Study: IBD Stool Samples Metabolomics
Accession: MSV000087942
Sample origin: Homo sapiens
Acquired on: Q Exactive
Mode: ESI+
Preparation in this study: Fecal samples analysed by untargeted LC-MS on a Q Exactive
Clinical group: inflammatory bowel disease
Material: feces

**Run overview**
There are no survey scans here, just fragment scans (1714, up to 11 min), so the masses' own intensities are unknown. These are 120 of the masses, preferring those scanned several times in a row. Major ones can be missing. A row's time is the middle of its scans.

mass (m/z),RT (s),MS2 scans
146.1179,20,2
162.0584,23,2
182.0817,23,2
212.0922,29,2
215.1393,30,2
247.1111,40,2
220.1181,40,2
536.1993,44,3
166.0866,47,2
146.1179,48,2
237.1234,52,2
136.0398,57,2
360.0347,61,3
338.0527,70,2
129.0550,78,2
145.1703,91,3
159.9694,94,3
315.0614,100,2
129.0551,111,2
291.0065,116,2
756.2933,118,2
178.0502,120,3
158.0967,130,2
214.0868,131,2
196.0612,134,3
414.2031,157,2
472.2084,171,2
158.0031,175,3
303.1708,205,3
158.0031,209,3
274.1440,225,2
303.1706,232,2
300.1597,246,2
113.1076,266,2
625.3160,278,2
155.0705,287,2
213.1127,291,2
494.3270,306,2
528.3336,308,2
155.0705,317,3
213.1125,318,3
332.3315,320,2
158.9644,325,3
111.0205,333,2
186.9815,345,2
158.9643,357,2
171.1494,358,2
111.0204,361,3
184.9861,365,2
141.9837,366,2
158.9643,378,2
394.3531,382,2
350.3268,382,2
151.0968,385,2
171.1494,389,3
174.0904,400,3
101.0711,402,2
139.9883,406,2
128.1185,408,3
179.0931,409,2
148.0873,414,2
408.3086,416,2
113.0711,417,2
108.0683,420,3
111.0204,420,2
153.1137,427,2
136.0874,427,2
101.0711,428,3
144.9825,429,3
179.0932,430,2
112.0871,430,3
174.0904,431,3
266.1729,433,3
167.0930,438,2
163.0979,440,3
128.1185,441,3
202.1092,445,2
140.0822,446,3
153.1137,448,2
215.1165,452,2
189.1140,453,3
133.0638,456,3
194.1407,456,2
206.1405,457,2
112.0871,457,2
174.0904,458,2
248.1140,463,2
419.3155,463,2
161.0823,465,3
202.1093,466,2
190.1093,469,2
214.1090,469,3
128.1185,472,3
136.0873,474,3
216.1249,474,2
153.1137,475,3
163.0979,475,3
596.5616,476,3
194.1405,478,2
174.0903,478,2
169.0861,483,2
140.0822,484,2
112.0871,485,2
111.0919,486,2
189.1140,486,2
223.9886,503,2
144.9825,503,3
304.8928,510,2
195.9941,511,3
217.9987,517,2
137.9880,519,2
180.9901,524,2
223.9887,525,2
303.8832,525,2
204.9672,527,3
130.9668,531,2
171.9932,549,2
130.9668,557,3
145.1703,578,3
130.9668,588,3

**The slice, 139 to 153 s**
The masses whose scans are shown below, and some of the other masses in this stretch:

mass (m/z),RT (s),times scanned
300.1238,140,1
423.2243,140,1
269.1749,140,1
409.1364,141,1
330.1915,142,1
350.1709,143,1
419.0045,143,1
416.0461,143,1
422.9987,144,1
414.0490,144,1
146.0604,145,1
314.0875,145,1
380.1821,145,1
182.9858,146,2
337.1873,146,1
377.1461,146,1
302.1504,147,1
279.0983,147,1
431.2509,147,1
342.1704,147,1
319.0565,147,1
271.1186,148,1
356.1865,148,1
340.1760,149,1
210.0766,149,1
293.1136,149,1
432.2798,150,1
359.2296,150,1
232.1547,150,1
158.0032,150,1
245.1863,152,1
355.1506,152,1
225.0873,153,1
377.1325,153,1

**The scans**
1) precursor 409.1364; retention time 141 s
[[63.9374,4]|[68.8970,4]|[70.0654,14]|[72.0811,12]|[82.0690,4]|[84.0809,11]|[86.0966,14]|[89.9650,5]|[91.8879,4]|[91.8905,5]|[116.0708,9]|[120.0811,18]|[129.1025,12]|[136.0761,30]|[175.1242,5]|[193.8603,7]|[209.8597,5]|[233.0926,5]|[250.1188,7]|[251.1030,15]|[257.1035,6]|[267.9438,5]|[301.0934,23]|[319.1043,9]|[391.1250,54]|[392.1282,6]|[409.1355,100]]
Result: Losses from the precursor: H2O to 391.1250. Candidate ion formulas, none certain: C17H21N4O8+, score 0.76. Top candidate: [M+H]+ of C17H20N4O8. Under C17H21N4O8+: fragments: 391.1250 C17H19N4O7+, 319.1043 C14H15N4O5+, 257.1035 C13H13N4O2+, 251.1030 C12H15N2O4+, 250.1188 C12H16N3O3+, 233.0926 C12H13N2O3+, 175.1242 C11H15N2+, 136.0761 C8H10NO+, 129.1025 C6H13N2O+, 120.0811 C8H10N+, 116.0708 C5H10NO2+, 86.0966 C5H12N+, 84.0809 C5H10N+, 72.0811 C4H10N+, 70.0654 C4H8N+.

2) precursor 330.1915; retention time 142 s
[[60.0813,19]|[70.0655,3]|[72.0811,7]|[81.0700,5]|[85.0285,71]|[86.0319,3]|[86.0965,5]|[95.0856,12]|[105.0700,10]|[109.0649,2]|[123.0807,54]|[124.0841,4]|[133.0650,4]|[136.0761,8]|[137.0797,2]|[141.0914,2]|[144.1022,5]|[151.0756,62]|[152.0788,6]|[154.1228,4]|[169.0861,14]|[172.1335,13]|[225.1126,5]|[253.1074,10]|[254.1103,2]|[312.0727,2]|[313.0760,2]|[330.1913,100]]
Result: CAR 9:2;O2, C16H27NO6, [M+H]+; acylcarnitine by its class-specific fragments.
Assigned peaks: 60.0813: C3H10N+; 70.0655: C4H8N+; 72.0811: C4H10N+; 81.0700: C6H9+; 85.0285: C4H5O2+; 86.0965: C5H12N+; 95.0856: C7H11+; 105.0700: C8H9+; 123.0807: C8H11O+; 133.0650: C9H9O+; 136.0761: C8H10NO+; 144.1022: C7H14NO2+; 151.0756: C9H11O2+; 154.1228: C9H16NO+; 169.0861: C9H13O3+; 172.1335: C9H18NO2+; 225.1126: C12H17O4+; 253.1074: C13H17O5+; 330.1913: precursor

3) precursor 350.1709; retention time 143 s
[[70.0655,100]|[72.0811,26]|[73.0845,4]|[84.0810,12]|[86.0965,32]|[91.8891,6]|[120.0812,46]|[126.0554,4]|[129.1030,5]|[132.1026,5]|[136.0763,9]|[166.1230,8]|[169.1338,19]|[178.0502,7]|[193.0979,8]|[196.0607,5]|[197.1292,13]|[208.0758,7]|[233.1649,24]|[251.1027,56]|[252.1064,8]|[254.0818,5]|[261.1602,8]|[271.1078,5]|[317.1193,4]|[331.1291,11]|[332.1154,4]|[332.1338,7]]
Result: Best ion formula, uncertain: C17H24N3O5+. This scan alone may not settle the call. (p = 0.69).
Assigned peaks: 70.0655: C4H8N+; 72.0811: C4H10N+; 84.0810: C5H10N+; 86.0965: C5H12N+; 120.0812: C8H10N+; 129.1030: C6H13N2O+; 132.1026: C6H14NO2+; 136.0763: C8H10NO+; 166.1230: C10H16NO+; 169.1338: C9H17N2O+; 178.0502: C9H8NO3+; 193.0979: C10H13N2O2+; 196.0607: C9H10NO4+; 197.1292: C10H17N2O2+; 208.0758: C14H10NO+; 233.1649: C14H21N2O+; 251.1027: C12H15N2O4+; 254.0818: C15H12NO3+; 261.1602: C15H21N2O2+; 271.1078: C15H15N2O3+
Candidates for C17H23N3O5 [M+H]+, with the chance of each: Ser-Phe-Pro, NC(CO)C(=O)NC(Cc1ccccc1)C(=O)N1CCCC1C(=O)O, p=46%; not listed, p=54%

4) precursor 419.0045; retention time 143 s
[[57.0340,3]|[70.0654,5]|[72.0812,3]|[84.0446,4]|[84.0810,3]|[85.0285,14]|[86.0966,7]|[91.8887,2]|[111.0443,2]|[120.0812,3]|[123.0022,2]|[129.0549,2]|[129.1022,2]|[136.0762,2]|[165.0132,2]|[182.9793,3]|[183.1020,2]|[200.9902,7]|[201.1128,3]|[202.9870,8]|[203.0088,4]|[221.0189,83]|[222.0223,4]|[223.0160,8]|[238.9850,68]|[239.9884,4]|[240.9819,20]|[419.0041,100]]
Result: Likely Sucralose, OCC1OC(OC2(CCl)OC(CCl)C(O)C2O)C(O)C(O)C1Cl or a close isomer (C12H19Cl3O8, [M+Na]+). (p = 0.87).
Assigned peaks: 85.0285: C4H5O2+; 201.1128: C10H17O4+; 203.0088: C6H9ClNaO4+; 221.0189: C6H11ClNaO5+; 223.0160: C11H8ClO3+; 238.9850: C6H10Cl2NaO4+; 240.9819: C11H7Cl2O2+; 419.0041: precursor

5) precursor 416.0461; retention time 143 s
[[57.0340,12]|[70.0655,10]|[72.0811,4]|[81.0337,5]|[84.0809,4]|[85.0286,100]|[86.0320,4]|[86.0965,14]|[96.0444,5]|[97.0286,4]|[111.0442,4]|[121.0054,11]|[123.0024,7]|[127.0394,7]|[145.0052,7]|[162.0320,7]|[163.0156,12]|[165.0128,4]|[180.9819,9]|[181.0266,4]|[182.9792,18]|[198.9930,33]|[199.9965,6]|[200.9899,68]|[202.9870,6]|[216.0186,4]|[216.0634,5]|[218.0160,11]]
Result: Tentatively Sucralose, OCC1OC(OC2(CCl)OC(CCl)C(O)C2O)C(O)C(O)C1Cl or a related isomer (C12H19Cl3O8, [M+NH4]+). The selected precursor is its M+2 isotope peak. (p = 0.57)

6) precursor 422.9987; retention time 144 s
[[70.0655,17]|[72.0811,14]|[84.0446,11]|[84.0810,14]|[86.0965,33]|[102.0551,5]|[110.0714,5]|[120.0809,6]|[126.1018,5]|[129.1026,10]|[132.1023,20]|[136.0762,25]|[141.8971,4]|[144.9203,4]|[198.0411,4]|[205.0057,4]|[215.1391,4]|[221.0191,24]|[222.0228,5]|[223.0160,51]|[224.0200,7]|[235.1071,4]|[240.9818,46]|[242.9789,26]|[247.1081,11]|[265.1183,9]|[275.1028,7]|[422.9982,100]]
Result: Fragments with one fitting formula: 136.0762 C8H10NO+, 132.1023 C6H14NO2+, 129.1026 C6H13N2O+, 120.0809 C8H10N+, 110.0714 C5H8N3+, 102.0551 C4H8NO2+, 86.0965 C5H12N+, 84.0810 C5H10N+, 84.0446 C4H6NO+, 72.0811 C4H10N+, 70.0655 C4H8N+. Commonly read as 136.0762 (tyrosine immonium), 86.0965 (leucine or isoleucine immonium), 84.0810 (lysine or pipecolate immonium), though other structures fit. Candidate ion formulas, none certain: C15H17BrN2NaO4S+, score 0.10.

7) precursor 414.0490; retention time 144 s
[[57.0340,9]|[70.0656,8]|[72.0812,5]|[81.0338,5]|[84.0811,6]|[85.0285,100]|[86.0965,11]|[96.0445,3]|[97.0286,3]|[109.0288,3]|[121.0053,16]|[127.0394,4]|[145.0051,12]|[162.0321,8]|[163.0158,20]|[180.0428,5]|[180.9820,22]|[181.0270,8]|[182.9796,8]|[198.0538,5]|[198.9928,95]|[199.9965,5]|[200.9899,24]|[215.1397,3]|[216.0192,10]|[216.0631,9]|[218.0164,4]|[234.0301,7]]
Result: Elutes with scan 4, and together they fit one molecule, C12H19Cl3O8, as [M+Na]+ there and [M+NH4]+ here. So this ion is probably C12H23Cl3NO8+.
Assigned peaks: 57.0340: C3H5O+; 81.0338: C5H5O+; 85.0285: C4H5O2+; 121.0053: C4H6ClO2+; 127.0394: C6H7O3+; 145.0051: C6H6ClO2+; 162.0321: C6H9ClNO2+; 163.0158: C6H8ClO3+; 180.0428: C6H11ClNO3+; 180.9820: C6H7Cl2O2+; 181.0270: C6H10ClO4+; 198.0538: C6H13ClNO4+; 198.9928: C6H9Cl2O3+; 216.0192: C6H12Cl2NO3+; 216.0631: C6H15ClNO5+; 234.0301: C6H14Cl2NO4+

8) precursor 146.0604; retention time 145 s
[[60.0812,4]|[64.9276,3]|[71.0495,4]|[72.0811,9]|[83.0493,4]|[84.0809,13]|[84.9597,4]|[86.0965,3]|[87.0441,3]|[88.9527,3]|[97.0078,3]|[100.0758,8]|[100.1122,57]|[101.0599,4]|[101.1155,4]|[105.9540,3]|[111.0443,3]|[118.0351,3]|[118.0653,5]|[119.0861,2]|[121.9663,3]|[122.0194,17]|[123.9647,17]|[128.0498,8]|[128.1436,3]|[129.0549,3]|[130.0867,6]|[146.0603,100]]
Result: The ion is C9H8NO+. This scan alone may not settle the call. Some main peaks are unassigned, so the spectrum may be mixed.

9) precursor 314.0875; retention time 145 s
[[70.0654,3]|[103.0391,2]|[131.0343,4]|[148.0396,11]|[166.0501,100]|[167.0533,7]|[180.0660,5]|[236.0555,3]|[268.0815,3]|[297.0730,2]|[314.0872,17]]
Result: Tentatively CC(O)(CC(Nc1cc(C(=O)O)ccc1O)C(=O)O)C(=O)O or a related isomer (C13H15NO8, [M+H]+). (p = 0.62).
Assigned peaks: 131.0343: C5H7O4+; 148.0396: C8H6NO2+; 166.0501: C8H8NO3+; 180.0660: C9H10NO3+; 314.0872: precursor
Candidates for C13H15NO8 [M+H]+, with the chance of each: CC(O)(CC(Nc1cc(C(=O)O)ccc1O)C(=O)O)C(=O)O, p=37%; not listed, p=63%

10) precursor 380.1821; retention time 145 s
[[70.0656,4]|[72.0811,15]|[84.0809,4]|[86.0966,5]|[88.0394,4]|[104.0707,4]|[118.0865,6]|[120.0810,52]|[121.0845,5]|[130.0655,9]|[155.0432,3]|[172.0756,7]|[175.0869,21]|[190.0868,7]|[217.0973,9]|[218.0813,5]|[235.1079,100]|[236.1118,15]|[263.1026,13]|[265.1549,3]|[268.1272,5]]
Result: Tentatively Asp-Phe-Val, CC(C)C(NC(=O)C(Cc1ccccc1)NC(=O)C(N)CC(=O)O)C(=O)O or a related isomer (C18H25N3O6, [M+H]+). (p = 0.64). Likely class: Polypeptides.
Assigned peaks: 72.0811: C4H10N+; 86.0966: C5H12N+; 118.0865: C5H12NO2+; 120.0810: C8H10N+; 130.0655: C9H8N+; 172.0756: C11H10NO+; 175.0869: C10H11N2O+; 190.0868: C11H12NO2+; 217.0973: C12H13N2O2+; 218.0813: C12H12NO3+; 235.1079: C12H15N2O3+; 263.1026: C13H15N2O4+

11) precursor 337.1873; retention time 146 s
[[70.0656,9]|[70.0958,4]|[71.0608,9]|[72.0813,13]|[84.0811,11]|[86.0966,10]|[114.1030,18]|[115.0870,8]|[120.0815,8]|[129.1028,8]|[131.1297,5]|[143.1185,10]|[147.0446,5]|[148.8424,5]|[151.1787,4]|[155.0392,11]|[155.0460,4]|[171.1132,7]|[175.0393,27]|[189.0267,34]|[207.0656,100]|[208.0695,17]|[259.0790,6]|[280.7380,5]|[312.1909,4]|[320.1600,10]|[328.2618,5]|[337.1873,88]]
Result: Likely Sinapoylagmatine, COc1cc(C=CC(=O)NCCCCN=C(N)N)cc(OC)c1O or a close isomer (C16H24N4O4, [M+H]+). (p = 0.86). Likely class: Cinnamic acids and derivatives.
Assigned peaks: 70.0656: C4H8N+; 71.0608: C3H7N2+; 72.0813: C4H10N+; 84.0811: C5H10N+; 86.0966: C5H12N+; 114.1030: C5H12N3+; 115.0870: C5H11N2O+; 120.0815: C8H10N+; 129.1028: C6H13N2O+; 131.1297: C5H15N4+; 143.1185: C7H15N2O+; 147.0446: C9H7O2+; 155.0460: C6H7N2O3+; 171.1132: C8H15N2O2+; 175.0393: C10H7O3+; 207.0656: C11H11O4+; 320.1600: C16H22N3O4+; 337.1873: precursor
Candidates for C16H24N4O4 [M+H]+, with the chance of each: Sinapoylagmatine, COc1cc(C=CC(=O)NCCCCN=C(N)N)cc(OC)c1O, p=32%; not listed, p=68%

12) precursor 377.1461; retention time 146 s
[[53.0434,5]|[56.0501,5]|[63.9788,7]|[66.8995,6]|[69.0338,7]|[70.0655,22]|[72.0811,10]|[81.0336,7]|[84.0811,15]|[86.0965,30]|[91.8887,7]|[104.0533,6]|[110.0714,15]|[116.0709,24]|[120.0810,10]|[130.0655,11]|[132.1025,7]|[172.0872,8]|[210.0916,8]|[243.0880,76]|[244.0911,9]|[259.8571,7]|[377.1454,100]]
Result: [M+H]+ of C17H20N4O6; best candidate, uncertain: Riboflavin, Cc1cc2nc3c(=O)[nH]c(=O)nc-3n(CC(O)C(O)C(O)CO)c2cc1C. (p = 0.70).
Assigned peaks: 56.0501: C3H6N+; 69.0338: C4H5O+; 70.0655: C4H8N+; 72.0811: C4H10N+; 81.0336: C5H5O+; 84.0811: C5H10N+; 86.0965: C5H12N+; 110.0714: C5H8N3+; 116.0709: C5H10NO2+; 120.0810: C8H10N+; 130.0655: C9H8N+; 132.1025: C6H14NO2+; 172.0872: C10H10N3+; 210.0916: C14H12NO+; 243.0880: C12H11N4O2+; 377.1454: precursor
Candidates for C17H20N4O6 [M+H]+, with the chance of each: Riboflavin, Cc1cc2nc3c(=O)[nH]c(=O)nc-3n(CC(O)C(O)C(O)CO)c2cc1C, p=70%; Cc1cc2nc3[nH]c(=O)n(CC(O)C(O)C(O)CO)c(=O)c3nc2cc1C, p=10%; Cc1cc2nc(-c3nnco3)c(=O)n(CC(O)C(O)C(O)CO)c2cc1C, p=7%; Cc1cccc2c1nc1c(=O)n(C)c(=O)nc-1n2CC(O)C(O)C(O)CO, p=4%; not listed, p=9%

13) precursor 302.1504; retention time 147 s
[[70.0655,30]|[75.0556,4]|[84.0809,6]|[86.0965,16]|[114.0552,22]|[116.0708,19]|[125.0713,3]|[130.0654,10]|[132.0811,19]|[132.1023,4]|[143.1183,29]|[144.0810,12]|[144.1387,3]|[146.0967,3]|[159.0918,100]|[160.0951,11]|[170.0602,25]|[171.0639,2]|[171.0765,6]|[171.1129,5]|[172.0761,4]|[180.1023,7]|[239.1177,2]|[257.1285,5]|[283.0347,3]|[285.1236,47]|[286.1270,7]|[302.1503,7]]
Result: Likely trp-pro, NC(Cc1c[nH]c2ccccc12)C(=O)N1CCCC1C(=O)O or a close isomer (C16H19N3O3, [M+H]+). (p = 0.79). Likely class: Carboxylic acids and derivatives.
Assigned peaks: 70.0655: C4H8N+; 75.0556: C2H7N2O+; 84.0809: C5H10N+; 86.0965: C5H12N+; 114.0552: C5H8NO2+; 116.0708: C5H10NO2+; 130.0654: C9H8N+; 132.0811: C9H10N+; 132.1023: C6H14NO2+; 143.1183: C7H15N2O+; 144.0810: C10H10N+; 159.0918: C10H11N2+; 170.0602: C11H8NO+; 171.0765: C7H11N2O3+; 171.1129: C8H15N2O2+; 172.0761: C11H10NO+; 180.1023: C10H14NO2+; 257.1285: C15H17N2O2+; 285.1236: C16H17N2O3+; 302.1503: precursor

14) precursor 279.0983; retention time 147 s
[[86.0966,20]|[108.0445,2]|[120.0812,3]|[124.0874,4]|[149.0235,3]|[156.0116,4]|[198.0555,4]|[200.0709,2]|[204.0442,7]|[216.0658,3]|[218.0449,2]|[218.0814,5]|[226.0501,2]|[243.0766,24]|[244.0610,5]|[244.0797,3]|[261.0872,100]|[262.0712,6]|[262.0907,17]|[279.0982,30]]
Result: The ion is C13H15N2O5+. (p = 0.99).
Assigned peaks: 218.0814: C12H12NO3+; 243.0766: C13H11N2O3+; 244.0610: C13H10NO4+; 261.0872: C13H13N2O4+; 262.0712: C13H12NO5+; 279.0982: precursor

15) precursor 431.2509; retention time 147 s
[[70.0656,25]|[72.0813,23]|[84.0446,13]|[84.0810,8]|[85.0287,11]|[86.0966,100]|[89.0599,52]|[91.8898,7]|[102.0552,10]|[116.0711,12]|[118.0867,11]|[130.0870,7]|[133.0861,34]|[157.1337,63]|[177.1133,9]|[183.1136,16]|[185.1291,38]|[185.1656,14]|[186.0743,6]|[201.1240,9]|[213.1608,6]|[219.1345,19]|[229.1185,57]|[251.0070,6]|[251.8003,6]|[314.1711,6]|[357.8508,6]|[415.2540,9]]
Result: Ion C19H35N4O7+, likely [M+H]+ of C19H34N4O7; structure open. This scan alone may not settle the call. (p = 0.88).
Assigned peaks: 70.0656: C4H8N+; 72.0813: C4H10N+; 84.0446: C4H6NO+; 84.0810: C5H10N+; 85.0287: C4H5O2+; 86.0966: C5H12N+; 89.0599: C4H9O2+; 102.0552: C4H8NO2+; 116.0711: C5H10NO2+; 118.0867: C5H12NO2+; 130.0870: C6H12NO2+; 133.0861: C6H13O3+; 157.1337: C8H17N2O+; 183.1136: C9H15N2O2+; 185.1291: C9H17N2O2+; 185.1656: C10H21N2O+; 201.1240: C9H17N2O3+; 213.1608: C11H21N2O2+; 219.1345: C9H19N2O4+; 229.1185: C10H17N2O4+; 314.1711: C14H24N3O5+

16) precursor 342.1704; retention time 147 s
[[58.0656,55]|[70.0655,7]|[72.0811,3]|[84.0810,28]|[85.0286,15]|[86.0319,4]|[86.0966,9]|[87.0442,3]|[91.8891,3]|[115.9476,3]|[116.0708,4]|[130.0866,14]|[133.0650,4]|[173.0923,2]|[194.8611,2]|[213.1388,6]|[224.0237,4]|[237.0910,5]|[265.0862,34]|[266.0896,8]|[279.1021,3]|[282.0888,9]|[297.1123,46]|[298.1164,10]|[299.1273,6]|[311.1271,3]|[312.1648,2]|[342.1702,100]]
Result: The ion is C20H24NO4+. (p = 1.00). Likely class: Aporphines.
Assigned peaks: 58.0656: C3H8N+; 70.0655: C4H8N+; 72.0811: C4H10N+; 84.0810: C5H10N+; 85.0286: C4H5O2+; 86.0966: C5H12N+; 87.0442: C4H7O2+; 116.0708: C5H10NO2+; 130.0866: C6H12NO2+; 133.0650: C9H9O+; 237.0910: C16H13O2+; 265.0862: C17H13O3+; 279.1021: C18H15O3+; 282.0888: C17H14O4+•; 297.1123: C18H17O4+; 299.1273: C18H19O4+; 342.1702: precursor

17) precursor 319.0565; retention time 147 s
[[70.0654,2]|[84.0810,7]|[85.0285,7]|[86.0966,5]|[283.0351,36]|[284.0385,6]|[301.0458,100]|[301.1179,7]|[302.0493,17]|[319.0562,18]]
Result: Ion C14H11N2O7+, likely [M+H]+ of C14H10N2O7; structure open. (p = 0.95).
Assigned peaks: 85.0285: C4H5O2+; 301.0458: C14H9N2O6+; 319.0562: precursor
Candidates for C14H10N2O7 [M+H]+, with the chance of each: O=C(O)c1cc(N=Nc2cc(C(=O)O)c(O)cc2O)ccc1O (in silico), p=6%; O=C(O)c1cc(N=Nc2ccc(O)c(C(=O)O)c2O)ccc1O (in silico), p=3%; Nc1c(O)cc(N=C2C(=O)C=CC=C2C(=O)O)c(O)c1C(=O)O, p=3%; not listed, p=88%

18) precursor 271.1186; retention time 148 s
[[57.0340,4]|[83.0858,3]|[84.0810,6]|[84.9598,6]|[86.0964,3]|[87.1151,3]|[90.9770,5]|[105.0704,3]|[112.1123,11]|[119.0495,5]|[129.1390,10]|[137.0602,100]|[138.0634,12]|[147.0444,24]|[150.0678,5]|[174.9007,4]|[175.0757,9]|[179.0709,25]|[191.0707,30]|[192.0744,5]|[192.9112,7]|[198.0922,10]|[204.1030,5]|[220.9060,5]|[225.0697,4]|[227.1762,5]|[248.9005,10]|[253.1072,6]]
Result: Ion C13H19O6+, likely [M+H]+ of C13H18O6; structure open. This scan alone may not settle the call. (p = 0.77).
Assigned peaks: 119.0495: C8H7O+; 137.0602: C8H9O2+; 147.0444: C9H7O2+; 175.0757: C11H11O2+; 179.0709: C10H11O3+; 191.0707: C11H11O3+; 253.1072: C13H17O5+

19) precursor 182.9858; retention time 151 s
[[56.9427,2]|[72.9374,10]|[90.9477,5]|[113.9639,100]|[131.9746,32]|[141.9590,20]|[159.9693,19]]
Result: Likely inorganic or metal-containing ion. (p = 0.80)

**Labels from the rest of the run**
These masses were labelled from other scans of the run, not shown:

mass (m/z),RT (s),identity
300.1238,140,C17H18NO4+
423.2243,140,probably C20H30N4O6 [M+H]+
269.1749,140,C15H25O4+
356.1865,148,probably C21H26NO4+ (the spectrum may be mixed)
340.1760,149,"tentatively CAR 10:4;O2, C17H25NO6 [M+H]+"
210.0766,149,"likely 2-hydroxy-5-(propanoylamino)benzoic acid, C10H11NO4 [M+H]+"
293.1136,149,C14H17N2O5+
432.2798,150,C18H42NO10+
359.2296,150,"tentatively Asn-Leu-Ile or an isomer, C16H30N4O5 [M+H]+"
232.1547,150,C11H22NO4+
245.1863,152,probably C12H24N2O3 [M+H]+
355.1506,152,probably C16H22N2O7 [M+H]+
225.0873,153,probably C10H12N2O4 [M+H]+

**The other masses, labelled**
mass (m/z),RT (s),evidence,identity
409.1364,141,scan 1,unlabelled
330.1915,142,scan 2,"CAR 9:2;O2, C16H27NO6 [M+H]+"
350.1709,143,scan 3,tentatively C17H24N3O5+
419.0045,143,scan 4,"likely Sucralose or an isomer, C12H19Cl3O8 [M+Na]+"
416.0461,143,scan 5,perhaps an isotope peak of C12H23Cl3NO8+
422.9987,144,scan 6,unlabelled
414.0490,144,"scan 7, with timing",probably [M+NH4]+ of the molecule that gives 419.0045 (likely Sucralose or an isomer)
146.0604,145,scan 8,probably C9H8NO+ (the spectrum may be mixed)
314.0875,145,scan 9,"tentatively CC(O)(CC(Nc1cc(C(=O)O)ccc1O)C(=O)O)C(=O)O or an isomer, C13H15NO8 [M+H]+"
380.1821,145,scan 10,"tentatively Asp-Phe-Val or an isomer, C18H25N3O6 [M+H]+"
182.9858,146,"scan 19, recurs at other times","probably an inorganic or metal-containing ion (perhaps background, or a peak's tail)"
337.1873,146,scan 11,"likely Sinapoylagmatine or an isomer, C16H24N4O4 [M+H]+"
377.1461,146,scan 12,"tentatively Riboflavin, C17H20N4O6 [M+H]+"
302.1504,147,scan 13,"likely trp-pro or an isomer, C16H19N3O3 [M+H]+"
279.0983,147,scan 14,C13H15N2O5+
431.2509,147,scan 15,probably C19H34N4O7 [M+H]+
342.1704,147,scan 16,C20H24NO4+
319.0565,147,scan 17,probably C14H10N2O7 [M+H]+
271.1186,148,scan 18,probably C13H18O6 [M+H]+
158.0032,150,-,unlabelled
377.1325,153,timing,probably [M+Na]+ of the molecule that gives 355.1506 (C16H22N2O7)

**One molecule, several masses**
- At 143 s, 2 masses probably come from one molecule, likely Sucralose or an isomer (C12H19Cl3O8): 419.0045 [M+Na]+ and 414.0490 [M+NH4]+.
- At 152 s, 2 masses probably come from one molecule, C16H22N2O7: 355.1506 [M+H]+ and 377.1325 [M+Na]+.